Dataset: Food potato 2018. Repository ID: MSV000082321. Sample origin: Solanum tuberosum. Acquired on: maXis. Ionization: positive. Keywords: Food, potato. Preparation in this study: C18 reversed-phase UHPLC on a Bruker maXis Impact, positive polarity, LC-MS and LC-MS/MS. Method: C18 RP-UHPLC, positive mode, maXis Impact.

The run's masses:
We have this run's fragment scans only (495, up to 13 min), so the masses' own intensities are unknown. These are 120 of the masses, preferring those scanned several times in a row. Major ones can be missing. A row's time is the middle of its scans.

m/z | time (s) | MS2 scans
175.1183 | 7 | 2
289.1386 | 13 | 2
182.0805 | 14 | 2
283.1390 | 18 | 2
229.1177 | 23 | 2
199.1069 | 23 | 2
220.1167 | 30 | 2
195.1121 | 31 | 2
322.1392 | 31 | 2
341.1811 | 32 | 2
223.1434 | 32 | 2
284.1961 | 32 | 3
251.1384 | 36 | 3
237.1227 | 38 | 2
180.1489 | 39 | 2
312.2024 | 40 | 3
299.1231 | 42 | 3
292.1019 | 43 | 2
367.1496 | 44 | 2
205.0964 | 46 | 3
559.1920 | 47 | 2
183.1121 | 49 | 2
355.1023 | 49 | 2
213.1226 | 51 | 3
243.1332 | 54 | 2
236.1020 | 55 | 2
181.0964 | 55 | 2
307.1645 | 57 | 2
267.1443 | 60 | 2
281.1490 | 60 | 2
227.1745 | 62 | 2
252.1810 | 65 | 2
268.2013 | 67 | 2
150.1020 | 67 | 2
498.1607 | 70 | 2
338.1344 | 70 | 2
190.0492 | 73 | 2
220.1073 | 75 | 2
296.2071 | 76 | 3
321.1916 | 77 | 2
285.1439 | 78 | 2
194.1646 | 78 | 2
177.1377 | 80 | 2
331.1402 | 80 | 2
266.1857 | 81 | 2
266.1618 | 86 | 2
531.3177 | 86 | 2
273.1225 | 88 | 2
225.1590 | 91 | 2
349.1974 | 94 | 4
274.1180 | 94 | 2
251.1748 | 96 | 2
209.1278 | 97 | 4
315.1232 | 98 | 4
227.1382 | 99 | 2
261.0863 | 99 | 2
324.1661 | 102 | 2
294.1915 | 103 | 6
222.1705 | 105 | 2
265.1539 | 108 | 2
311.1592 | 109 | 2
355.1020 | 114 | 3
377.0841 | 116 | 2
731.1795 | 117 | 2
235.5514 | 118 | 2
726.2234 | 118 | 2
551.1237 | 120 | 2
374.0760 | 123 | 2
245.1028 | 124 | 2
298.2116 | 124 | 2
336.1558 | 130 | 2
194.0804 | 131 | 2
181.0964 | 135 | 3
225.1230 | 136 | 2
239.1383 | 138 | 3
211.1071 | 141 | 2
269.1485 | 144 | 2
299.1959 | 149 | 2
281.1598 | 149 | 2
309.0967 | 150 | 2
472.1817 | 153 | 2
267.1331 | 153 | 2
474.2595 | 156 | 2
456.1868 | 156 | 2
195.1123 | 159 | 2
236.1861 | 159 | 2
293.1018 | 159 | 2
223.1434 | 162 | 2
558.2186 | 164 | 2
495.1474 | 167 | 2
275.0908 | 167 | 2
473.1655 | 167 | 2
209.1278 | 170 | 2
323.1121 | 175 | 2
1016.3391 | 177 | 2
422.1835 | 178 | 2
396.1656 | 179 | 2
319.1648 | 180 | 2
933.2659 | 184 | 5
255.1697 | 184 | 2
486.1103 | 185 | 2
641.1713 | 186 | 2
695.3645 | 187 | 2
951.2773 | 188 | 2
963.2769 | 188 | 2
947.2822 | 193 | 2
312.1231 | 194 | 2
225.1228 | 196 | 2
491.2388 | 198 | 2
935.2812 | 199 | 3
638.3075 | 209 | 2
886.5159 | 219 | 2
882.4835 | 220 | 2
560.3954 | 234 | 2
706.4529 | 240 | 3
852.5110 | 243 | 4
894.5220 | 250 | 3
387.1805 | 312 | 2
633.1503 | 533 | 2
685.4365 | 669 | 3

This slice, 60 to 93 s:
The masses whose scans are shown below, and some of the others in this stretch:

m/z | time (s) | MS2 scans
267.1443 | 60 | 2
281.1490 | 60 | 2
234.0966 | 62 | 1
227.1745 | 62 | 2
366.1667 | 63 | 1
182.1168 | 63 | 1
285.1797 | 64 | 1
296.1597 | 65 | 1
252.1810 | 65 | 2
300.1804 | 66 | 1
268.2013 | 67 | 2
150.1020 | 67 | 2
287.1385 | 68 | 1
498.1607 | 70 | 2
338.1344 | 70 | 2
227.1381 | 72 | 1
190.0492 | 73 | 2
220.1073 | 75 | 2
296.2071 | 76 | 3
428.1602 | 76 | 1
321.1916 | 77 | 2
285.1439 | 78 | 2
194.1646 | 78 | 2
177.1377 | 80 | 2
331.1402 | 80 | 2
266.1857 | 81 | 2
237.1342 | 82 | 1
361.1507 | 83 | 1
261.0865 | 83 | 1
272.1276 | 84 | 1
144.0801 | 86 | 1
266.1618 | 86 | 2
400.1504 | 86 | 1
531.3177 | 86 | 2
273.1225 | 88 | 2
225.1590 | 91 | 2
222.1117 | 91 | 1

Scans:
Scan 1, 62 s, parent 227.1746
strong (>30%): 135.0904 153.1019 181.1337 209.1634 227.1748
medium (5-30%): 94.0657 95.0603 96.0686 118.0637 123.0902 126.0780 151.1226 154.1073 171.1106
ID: The ion is C12H23N2O2+. (p = 0.99). Likely class: Azoles.
Assigned peaks: 227.1748 = precursor; 209.1634 = C12H21N2O+ loss of H2O; 181.1337 = C10H17N2O+ loss of C2H6O; 171.1106 = C8H15N2O2+ loss of C4H8; 153.1019 = C8H13N2O+ loss of C4H10O; 151.1226 = C9H15N2+ loss of C3H8O2; 123.0902 = C7H11N2+; 118.0637 = C8H8N+; 95.0603 = C5H7N2+; 94.0657 = C6H8N+

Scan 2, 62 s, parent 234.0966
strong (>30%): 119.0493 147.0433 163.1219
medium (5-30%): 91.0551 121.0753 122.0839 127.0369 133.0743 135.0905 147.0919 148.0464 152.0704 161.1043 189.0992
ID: Best ion formula, uncertain: C9H16NO6+. A better scan would help confirm this.

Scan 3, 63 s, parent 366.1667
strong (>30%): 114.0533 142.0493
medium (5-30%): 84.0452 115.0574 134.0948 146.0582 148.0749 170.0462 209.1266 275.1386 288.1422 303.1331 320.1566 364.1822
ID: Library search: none. Formula candidates: C17H24N3O6+, score 0.19. Fragments with one fitting formula: 142.0493 C6H8NO3+, 84.0452 C4H6NO+.

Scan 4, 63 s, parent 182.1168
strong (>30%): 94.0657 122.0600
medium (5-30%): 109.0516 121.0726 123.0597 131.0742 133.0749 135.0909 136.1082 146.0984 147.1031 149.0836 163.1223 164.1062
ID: Ion C10H16NO2+, likely [M+H]+ of C10H15NO2; structure open. (p = 0.95).
Assigned peaks: 164.1062 = C10H14NO+ loss of H2O; 122.0600 = C7H8NO+ loss of C3H8O; 94.0657 = C6H8N+ loss of C4H8O2

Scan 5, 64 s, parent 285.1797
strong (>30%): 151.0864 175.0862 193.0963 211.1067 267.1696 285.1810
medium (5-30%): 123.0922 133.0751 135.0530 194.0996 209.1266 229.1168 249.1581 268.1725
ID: Best ion formula, uncertain: C14H25N2O4+. (p = 0.70).
Assigned peaks: 285.1810 = precursor; 267.1696 = C14H23N2O3+ loss of H2O; 249.1581 = C14H21N2O2+ loss of 2 H2O; 229.1168 = C10H17N2O4+ loss of C4H8; 211.1067 = C10H15N2O3+ loss of C4H10O; 209.1266 = C11H17N2O2+ loss of C3H8O2; 151.0864 = C8H11N2O+; 133.0751 = C8H9N2+; 123.0922 = C7H11N2+

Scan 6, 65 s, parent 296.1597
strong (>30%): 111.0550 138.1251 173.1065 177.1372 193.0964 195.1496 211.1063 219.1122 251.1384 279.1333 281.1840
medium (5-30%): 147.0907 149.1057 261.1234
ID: Ion C14H22N3O4+, likely [M+H]+ of C14H21N3O4; structure open. (p = 0.81).
Assigned peaks: 279.1333 = C14H19N2O4+ loss of NH3; 261.1234 = C14H17N2O3+ loss of H2O + NH3; 251.1384 = C13H19N2O3+ loss of CH3NO; 219.1122 = C12H15N2O2+ loss of C2H7NO2; 211.1063 = C10H15N2O3+ loss of C4H7NO; 195.1496 = C11H19N2O+; 193.0964 = C10H13N2O2+; 177.1372 = C11H17N2+; 173.1065 = C11H13N2+; 149.1057 = C9H13N2+; 147.0907 = C9H11N2+; 111.0550 = C5H7N2O+

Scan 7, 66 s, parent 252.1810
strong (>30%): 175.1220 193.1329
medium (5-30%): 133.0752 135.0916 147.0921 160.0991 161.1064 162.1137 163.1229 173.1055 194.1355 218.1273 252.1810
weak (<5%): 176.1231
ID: Ion C12H22N5O+, likely [M+H]+ of C12H21N5O; structure open. (p = 0.92).
Assigned peaks: 252.1810 = precursor; 193.1329 = C11H17N2O+ loss of CH5N3; 175.1220 = C11H15N2+ loss of CH7N3O; 173.1055 = C11H13N2+; 163.1229 = C10H15N2+ loss of C2H7N3O; 161.1064 = C10H13N2+ loss of C2H9N3O; 147.0921 = C9H11N2+; 135.0916 = C8H11N2+; 133.0752 = C8H9N2+

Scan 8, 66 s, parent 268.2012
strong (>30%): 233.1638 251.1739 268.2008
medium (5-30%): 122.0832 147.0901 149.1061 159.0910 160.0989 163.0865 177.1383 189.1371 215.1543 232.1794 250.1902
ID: Ion C14H26N3O2+, likely [M+H]+ of C14H25N3O2; structure open. (p = 0.86).
Assigned peaks: 268.2008 = precursor; 251.1739 = C14H23N2O2+ loss of NH3; 250.1902 = C14H24N3O+ loss of H2O; 233.1638 = C14H21N2O+ loss of H2O + NH3; 232.1794 = C14H22N3+ loss of 2 H2O; 215.1543 = C14H19N2+ loss of 2 H2O + NH3; 189.1371 = C12H17N2+; 177.1383 = C11H17N2+ loss of C3H9NO2; 149.1061 = C9H13N2+; 147.0901 = C9H11N2+

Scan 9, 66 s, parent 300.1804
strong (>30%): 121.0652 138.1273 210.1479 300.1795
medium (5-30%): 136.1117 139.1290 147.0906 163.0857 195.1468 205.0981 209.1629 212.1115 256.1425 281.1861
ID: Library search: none. No formula scored well. Neutral losses: C6H10O5 to 138.1273. Fragments with one fitting formula: 138.1273 C9H16N+, 136.1117 C9H14N+, 121.0652 C8H9O+.

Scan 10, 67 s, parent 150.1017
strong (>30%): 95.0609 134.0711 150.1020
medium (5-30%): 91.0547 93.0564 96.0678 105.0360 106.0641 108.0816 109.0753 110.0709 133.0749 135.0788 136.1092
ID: The ion is C8H12N3+. (p = 0.99).
Assigned peaks: 150.1020 = precursor; 134.0711 = C7H8N3+ loss of CH4; 133.0749 = C8H9N2+ loss of NH3; 110.0709 = C5H8N3+ loss of C3H4; 109.0753 = C6H9N2+ loss of C2H3N; 108.0816 = C7H10N+ loss of CH2N2; 106.0641 = C7H8N+ loss of CH4N2; 95.0609 = C5H7N2+ loss of C3H5N; 91.0547 = C7H7+ loss of CH5N3

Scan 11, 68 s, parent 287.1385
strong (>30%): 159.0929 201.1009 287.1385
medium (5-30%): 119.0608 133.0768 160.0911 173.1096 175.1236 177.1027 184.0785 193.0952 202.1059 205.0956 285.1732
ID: Ion C16H19N2O3+, likely [M+H]+ of C16H18N2O3; structure open. (p = 0.71).
Assigned peaks: 287.1385 = precursor; 205.0956 = C11H13N2O2+ loss of C5H6O; 201.1009 = C12H13N2O+ loss of C4H6O2; 193.0952 = C10H13N2O2+ loss of C6H6O; 177.1027 = C10H13N2O+; 175.1236 = C11H15N2+; 133.0768 = C8H9N2+; 119.0608 = C7H7N2+

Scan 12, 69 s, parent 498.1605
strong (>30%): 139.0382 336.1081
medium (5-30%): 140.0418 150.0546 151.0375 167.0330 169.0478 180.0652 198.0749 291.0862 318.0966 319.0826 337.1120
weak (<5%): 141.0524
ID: Ion C22H28NO12+, likely [M+H]+ of C22H27NO12; structure open. (p = 0.92). Likely class: Flavonoids.
Assigned peaks: 336.1081 = C16H18NO7+; 318.0966 = C16H16NO6+; 291.0862 = C15H15O6+; 198.0749 = C9H12NO4+; 180.0652 = C9H10NO3+; 169.0478 = C8H9O4+; 167.0330 = C8H7O4+; 151.0375 = C8H7O3+; 150.0546 = C8H8NO2+; 139.0382 = C7H7O3+

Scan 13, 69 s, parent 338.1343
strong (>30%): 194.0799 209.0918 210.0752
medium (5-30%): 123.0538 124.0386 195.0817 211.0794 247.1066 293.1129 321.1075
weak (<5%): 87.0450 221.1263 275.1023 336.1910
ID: The ion is C15H20N3O6+. (p = 0.97). Likely class: Carboxylic acids and derivatives.
Assigned peaks: 321.1075 = C15H17N2O6+ loss of NH3; 293.1129 = C14H17N2O5+ loss of CH3NO; 275.1023 = C14H15N2O4+ loss of CH5NO2; 247.1066 = C13H15N2O3+ loss of C2H5NO3; 221.1263 = C12H17N2O2+; 210.0752 = C10H12NO4+; 209.0918 = C10H13N2O3+; 194.0799 = C10H12NO3+; 124.0386 = C6H6NO2+; 123.0538 = C6H7N2O+; 87.0450 = C4H7O2+

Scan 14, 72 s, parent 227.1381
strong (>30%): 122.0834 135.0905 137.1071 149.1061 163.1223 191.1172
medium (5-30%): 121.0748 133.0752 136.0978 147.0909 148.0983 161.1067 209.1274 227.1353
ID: Ion C11H19N2O3+, likely [M+H]+ of C11H18N2O3; structure open. (p = 0.99). Likely class: Diazines.
Assigned peaks: 209.1274 = C11H17N2O2+ loss of H2O; 191.1172 = C11H15N2O+ loss of 2 H2O; 163.1223 = C10H15N2+ loss of CH2O2 + H2O; 161.1067 = C10H13N2+; 149.1061 = C9H13N2+ loss of C2H6O3; 147.0909 = C9H11N2+; 137.1071 = C8H13N2+ loss of C3H6O3; 135.0905 = C8H11N2+ loss of C3H8O3; 133.0752 = C8H9N2+; 121.0748 = C7H9N2+

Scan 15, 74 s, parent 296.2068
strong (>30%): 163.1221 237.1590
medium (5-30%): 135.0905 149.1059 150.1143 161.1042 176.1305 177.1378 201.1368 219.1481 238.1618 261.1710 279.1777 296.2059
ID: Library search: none. No formula scored well. Neutral losses: H2O + NH3 to 261.1710.

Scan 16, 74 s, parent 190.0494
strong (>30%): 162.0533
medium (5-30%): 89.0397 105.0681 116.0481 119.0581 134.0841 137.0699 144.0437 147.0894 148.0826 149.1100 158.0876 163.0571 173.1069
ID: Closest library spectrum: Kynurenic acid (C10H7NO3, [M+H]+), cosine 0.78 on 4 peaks; too weak to name it. Formula candidates: C10H8NO3+, score 0.94. The first would be C10H7NO3 as [M+H]+. Under C10H8NO3+: fragments: 162.0533 C9H8NO2+, 144.0437 C9H6NO+, 116.0481 C8H6N+. Neutral losses: CO to 162.0533, CH2O2 to 144.0437, C2H2O3 to 116.0481.

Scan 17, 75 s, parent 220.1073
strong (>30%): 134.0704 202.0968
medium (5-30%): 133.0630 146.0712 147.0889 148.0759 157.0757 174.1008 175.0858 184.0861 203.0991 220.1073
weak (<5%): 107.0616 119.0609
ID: Ion C11H14N3O2+, likely [M+H]+ of C11H13N3O2; structure open. (p = 0.99).
Assigned peaks: 220.1073 = precursor; 202.0968 = C11H12N3O+ loss of H2O; 184.0861 = C11H10N3+ loss of 2 H2O; 175.0858 = C10H11N2O+ loss of CH3NO; 174.1008 = C10H12N3+ loss of CH2O2; 157.0757 = C10H9N2+ loss of CH5NO2; 148.0759 = C9H10NO+ loss of C2H4N2O; 146.0712 = C8H8N3+ loss of C3H6O2; 134.0704 = C7H8N3+ loss of C4H6O2

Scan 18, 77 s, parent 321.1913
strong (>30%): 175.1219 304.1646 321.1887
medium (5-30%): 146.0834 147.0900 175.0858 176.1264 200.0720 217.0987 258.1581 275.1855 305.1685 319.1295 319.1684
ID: Level 4: C16H24N4O3 | [M+H]+.
Assigned peaks: 321.1887 = precursor; 304.1646 = C16H22N3O3+ loss of NH3; 275.1855 = C15H23N4O+ loss of CH2O2; 258.1581 = C15H20N3O+ loss of CH5NO2; 175.1219 = C11H15N2+; 175.0858 = C10H11N2O+; 147.0900 = C9H11N2+

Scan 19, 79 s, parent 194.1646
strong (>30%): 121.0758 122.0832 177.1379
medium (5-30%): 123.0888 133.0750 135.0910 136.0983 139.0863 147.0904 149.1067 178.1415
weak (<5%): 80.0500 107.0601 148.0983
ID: Ion C11H20N3+, likely [M+H]+ of C11H19N3; structure open. (p = 0.99).
Assigned peaks: 177.1379 = C11H17N2+ loss of NH3; 149.1067 = C9H13N2+ loss of C2H7N; 135.0910 = C8H11N2+ loss of C3H9N; 121.0758 = C7H9N2+ loss of C4H11N; 107.0601 = C6H7N2+ loss of C5H13N; 80.0500 = C5H6N+

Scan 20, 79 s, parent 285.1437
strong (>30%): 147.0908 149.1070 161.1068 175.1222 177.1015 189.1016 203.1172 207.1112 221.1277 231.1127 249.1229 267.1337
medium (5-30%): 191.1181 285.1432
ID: Ion C13H21N2O5+, likely [M+H]+ of C13H20N2O5; structure open. (p = 0.93).
Assigned peaks: 285.1432 = precursor; 267.1337 = C13H19N2O4+ loss of H2O; 249.1229 = C13H17N2O3+ loss of 2 H2O; 231.1127 = C13H15N2O2+ loss of 3 H2O; 221.1277 = C12H17N2O2+ loss of CH2O2 + H2O; 207.1112 = C11H15N2O2+ loss of C2H6O3; 203.1172 = C12H15N2O+; 191.1181 = C11H15N2O+ loss of C2H6O4; 189.1016 = C11H13N2O+; 177.1015 = C10H13N2O+; 175.1222 = C11H15N2+; 161.1068 = C10H13N2+; 149.1070 = C9H13N2+; 147.0908 = C9H11N2+

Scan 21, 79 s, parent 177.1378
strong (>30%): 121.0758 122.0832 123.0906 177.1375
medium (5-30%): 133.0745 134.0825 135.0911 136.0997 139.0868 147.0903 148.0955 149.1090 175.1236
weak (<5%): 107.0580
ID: Comes out with scan 19, and together they fit one molecule, C11H19N3, as [M+H]+ there and [M+H-NH3]+ here. The ion is then C11H17N2+.
Assigned peaks: 177.1375 = precursor; 147.0903 = C9H11N2+ loss of C2H6; 135.0911 = C8H11N2+ loss of C3H6; 133.0745 = C8H9N2+ loss of C3H8; 123.0906 = C7H11N2+ loss of C4H6; 121.0758 = C7H9N2+ loss of C4H8

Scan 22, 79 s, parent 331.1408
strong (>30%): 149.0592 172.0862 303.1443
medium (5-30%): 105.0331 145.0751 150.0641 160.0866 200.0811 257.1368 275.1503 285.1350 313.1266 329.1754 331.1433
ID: Ion C16H19N4O4+, likely [M+H]+ of C16H18N4O4; structure open. A better scan would help confirm this. (p = 0.74).
Assigned peaks: 313.1266 = C16H17N4O3+ loss of H2O; 303.1443 = C15H19N4O3+ loss of CO; 285.1350 = C15H17N4O2+ loss of CH2O2; 275.1503 = C14H19N4O2+ loss of C2O2; 257.1368 = C14H17N4O+ loss of C2H2O3; 200.0811 = C11H10N3O+; 172.0862 = C10H10N3+; 160.0866 = C9H10N3+; 149.0592 = C9H9O2+; 145.0751 = C9H9N2+; 105.0331 = C7H5O+

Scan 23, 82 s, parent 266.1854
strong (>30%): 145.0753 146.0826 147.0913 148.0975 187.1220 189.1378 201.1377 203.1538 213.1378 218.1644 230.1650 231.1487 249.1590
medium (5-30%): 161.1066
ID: Best ion formula, uncertain: C14H24N3O2+. (p = 0.56).
Assigned peaks: 249.1590 = C14H21N2O2+ loss of NH3; 231.1487 = C14H19N2O+ loss of H2O + NH3; 230.1650 = C14H20N3+ loss of 2 H2O; 218.1644 = C13H20N3+ loss of CH4O2; 213.1378 = C14H17N2+ loss of 2 H2O + NH3; 203.1538 = C13H19N2+ loss of CH5NO2; 201.1377 = C13H17N2+; 189.1378 = C12H17N2+ loss of C2H7NO2; 187.1220 = C12H15N2+; 161.1066 = C10H13N2+; 147.0913 = C9H11N2+; 145.0753 = C9H9N2+

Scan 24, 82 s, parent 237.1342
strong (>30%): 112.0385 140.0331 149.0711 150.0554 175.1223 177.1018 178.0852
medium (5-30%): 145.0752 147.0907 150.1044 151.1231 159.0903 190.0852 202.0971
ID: Best ion formula, uncertain: C11H17N4O2+. This spectrum alone may not be enough to confirm it. (p = 0.80).
Assigned peaks: 202.0971 = C11H12N3O+ loss of H2O + NH3; 178.0852 = C10H12NO2+ loss of CH5N3; 177.1018 = C10H13N2O+ loss of CH4N2O; 159.0903 = C10H11N2+ loss of CH6N2O2; 151.1231 = C9H15N2+ loss of C2H2N2O2; 150.0554 = C8H8NO2+ loss of C3H9N3; 149.0711 = C8H9N2O+ loss of C3H8N2O; 147.0907 = C9H11N2+ loss of C2H6N2O2; 145.0752 = C9H9N2+ loss of C2H8N2O2; 112.0385 = C5H6NO2+

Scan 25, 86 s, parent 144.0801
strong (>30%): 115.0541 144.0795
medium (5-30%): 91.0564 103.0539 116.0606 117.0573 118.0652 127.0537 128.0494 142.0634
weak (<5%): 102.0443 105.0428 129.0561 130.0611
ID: The ion is C10H10N+. (p = 1.00). Likely class: Indoles and derivatives.
Assigned peaks: 144.0795 = precursor; 128.0494 = C9H6N+ loss of CH4; 127.0537 = C10H7+ loss of NH3; 118.0652 = C8H8N+ loss of C2H2; 115.0541 = C9H7+ loss of CH3N; 103.0539 = C8H7+ loss of C2H3N

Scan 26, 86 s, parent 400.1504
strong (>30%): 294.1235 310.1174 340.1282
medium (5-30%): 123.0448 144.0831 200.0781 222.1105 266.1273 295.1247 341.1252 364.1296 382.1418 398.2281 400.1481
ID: Ion C20H22N3O6+, likely [M+H]+ of C20H21N3O6; structure open. A better scan would help confirm this. (p = 0.75).
Assigned peaks: 400.1481 = precursor; 364.1296 = C20H18N3O4+ loss of 2 H2O; 340.1282 = C18H18N3O4+ loss of C2H4O2; 310.1174 = C17H16N3O3+ loss of C3H6O3; 294.1235 = C17H16N3O2+; 266.1273 = C16H16N3O+; 222.1105 = C12H16NO3+; 123.0448 = C7H7O2+

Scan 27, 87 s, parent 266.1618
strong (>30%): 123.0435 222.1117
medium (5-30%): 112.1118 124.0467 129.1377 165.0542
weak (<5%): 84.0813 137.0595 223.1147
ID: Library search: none. No formula scored well. Fragments with one fitting formula: 129.1377 C7H17N2+, 112.1118 C7H14N+.

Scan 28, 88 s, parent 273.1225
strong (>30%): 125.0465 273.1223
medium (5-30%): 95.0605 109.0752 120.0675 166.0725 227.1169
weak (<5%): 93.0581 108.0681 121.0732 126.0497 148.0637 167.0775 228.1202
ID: Ion C15H17N2O3+, likely [M+H]+ of C15H16N2O3; structure open. (p = 0.95).
Assigned peaks: 273.1223 = precursor; 227.1169 = C14H15N2O+ loss of CH2O2; 109.0752 = C6H9N2+; 95.0605 = C5H7N2+

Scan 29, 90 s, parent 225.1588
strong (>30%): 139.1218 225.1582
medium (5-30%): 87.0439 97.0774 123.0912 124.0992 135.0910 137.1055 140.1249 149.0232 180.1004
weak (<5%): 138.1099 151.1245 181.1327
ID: Ion C12H21N2O2+, likely [M+H]+ of C12H20N2O2; structure open. (p = 0.95).
Assigned peaks: 225.1582 = precursor; 180.1004 = C10H14NO2+ loss of C2H7N; 139.1218 = C8H15N2+ loss of C4H6O2; 137.1055 = C8H13N2+ loss of C4H8O2; 135.0910 = C8H11N2+ loss of C4H10O2; 123.0912 = C7H11N2+; 87.0439 = C4H7O2+

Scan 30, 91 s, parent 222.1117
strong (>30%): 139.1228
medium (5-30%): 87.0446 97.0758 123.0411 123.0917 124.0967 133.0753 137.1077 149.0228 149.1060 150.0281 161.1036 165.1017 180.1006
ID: The ion is C12H16NO3+. A better scan would help confirm this. Some main peaks are unassigned, so the spectrum may be mixed.

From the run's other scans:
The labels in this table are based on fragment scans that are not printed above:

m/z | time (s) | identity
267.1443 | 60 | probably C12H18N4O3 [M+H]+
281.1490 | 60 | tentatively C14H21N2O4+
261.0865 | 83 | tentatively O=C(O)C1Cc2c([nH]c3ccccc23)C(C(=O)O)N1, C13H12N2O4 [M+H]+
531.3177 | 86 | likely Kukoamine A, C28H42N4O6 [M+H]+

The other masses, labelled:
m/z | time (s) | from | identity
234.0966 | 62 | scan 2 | tentatively C9H16NO6+
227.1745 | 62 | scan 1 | C12H23N2O2+
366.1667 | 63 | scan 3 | unassigned
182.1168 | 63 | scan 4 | probably C10H15NO2 [M+H]+
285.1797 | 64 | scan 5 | tentatively C14H25N2O4+
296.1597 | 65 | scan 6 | probably C14H21N3O4 [M+H]+
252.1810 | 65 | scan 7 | probably C12H21N5O [M+H]+
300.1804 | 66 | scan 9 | unassigned
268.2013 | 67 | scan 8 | probably C14H25N3O2 [M+H]+
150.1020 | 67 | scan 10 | C8H12N3+
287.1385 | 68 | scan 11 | probably C16H18N2O3 [M+H]+
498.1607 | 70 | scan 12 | probably C22H27NO12 [M+H]+
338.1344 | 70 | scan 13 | C15H20N3O6+
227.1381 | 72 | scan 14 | probably C11H18N2O3 [M+H]+
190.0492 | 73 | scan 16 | unassigned
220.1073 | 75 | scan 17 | probably C11H13N3O2 [M+H]+
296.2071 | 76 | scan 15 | unassigned
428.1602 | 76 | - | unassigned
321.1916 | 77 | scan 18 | probably C16H24N4O3 [M+H]+
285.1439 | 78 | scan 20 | probably C13H20N2O5 [M+H]+
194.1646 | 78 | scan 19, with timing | probably [M+NH4]+ of the molecule that gives 177.1377 (C11H16N2)
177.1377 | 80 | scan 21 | probably C11H16N2 [M+H]+
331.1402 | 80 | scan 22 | probably C16H18N4O4 [M+H]+
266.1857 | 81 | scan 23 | tentatively C14H24N3O2+
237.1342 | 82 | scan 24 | tentatively C11H17N4O2+
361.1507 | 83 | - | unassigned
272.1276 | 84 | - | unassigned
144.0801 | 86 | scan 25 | C10H10N+
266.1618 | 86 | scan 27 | unassigned
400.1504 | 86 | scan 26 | probably C20H21N3O6 [M+H]+
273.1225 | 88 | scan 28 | probably C15H16N2O3 [M+H]+
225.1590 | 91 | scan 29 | probably C12H20N2O2 [M+H]+
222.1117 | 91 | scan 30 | probably C12H16NO3+ (the spectrum may be mixed)

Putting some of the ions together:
- At 80 s, 2 masses probably come from one molecule, C11H16N2: 177.1377 [M+H]+ and 194.1646 [M+NH4]+.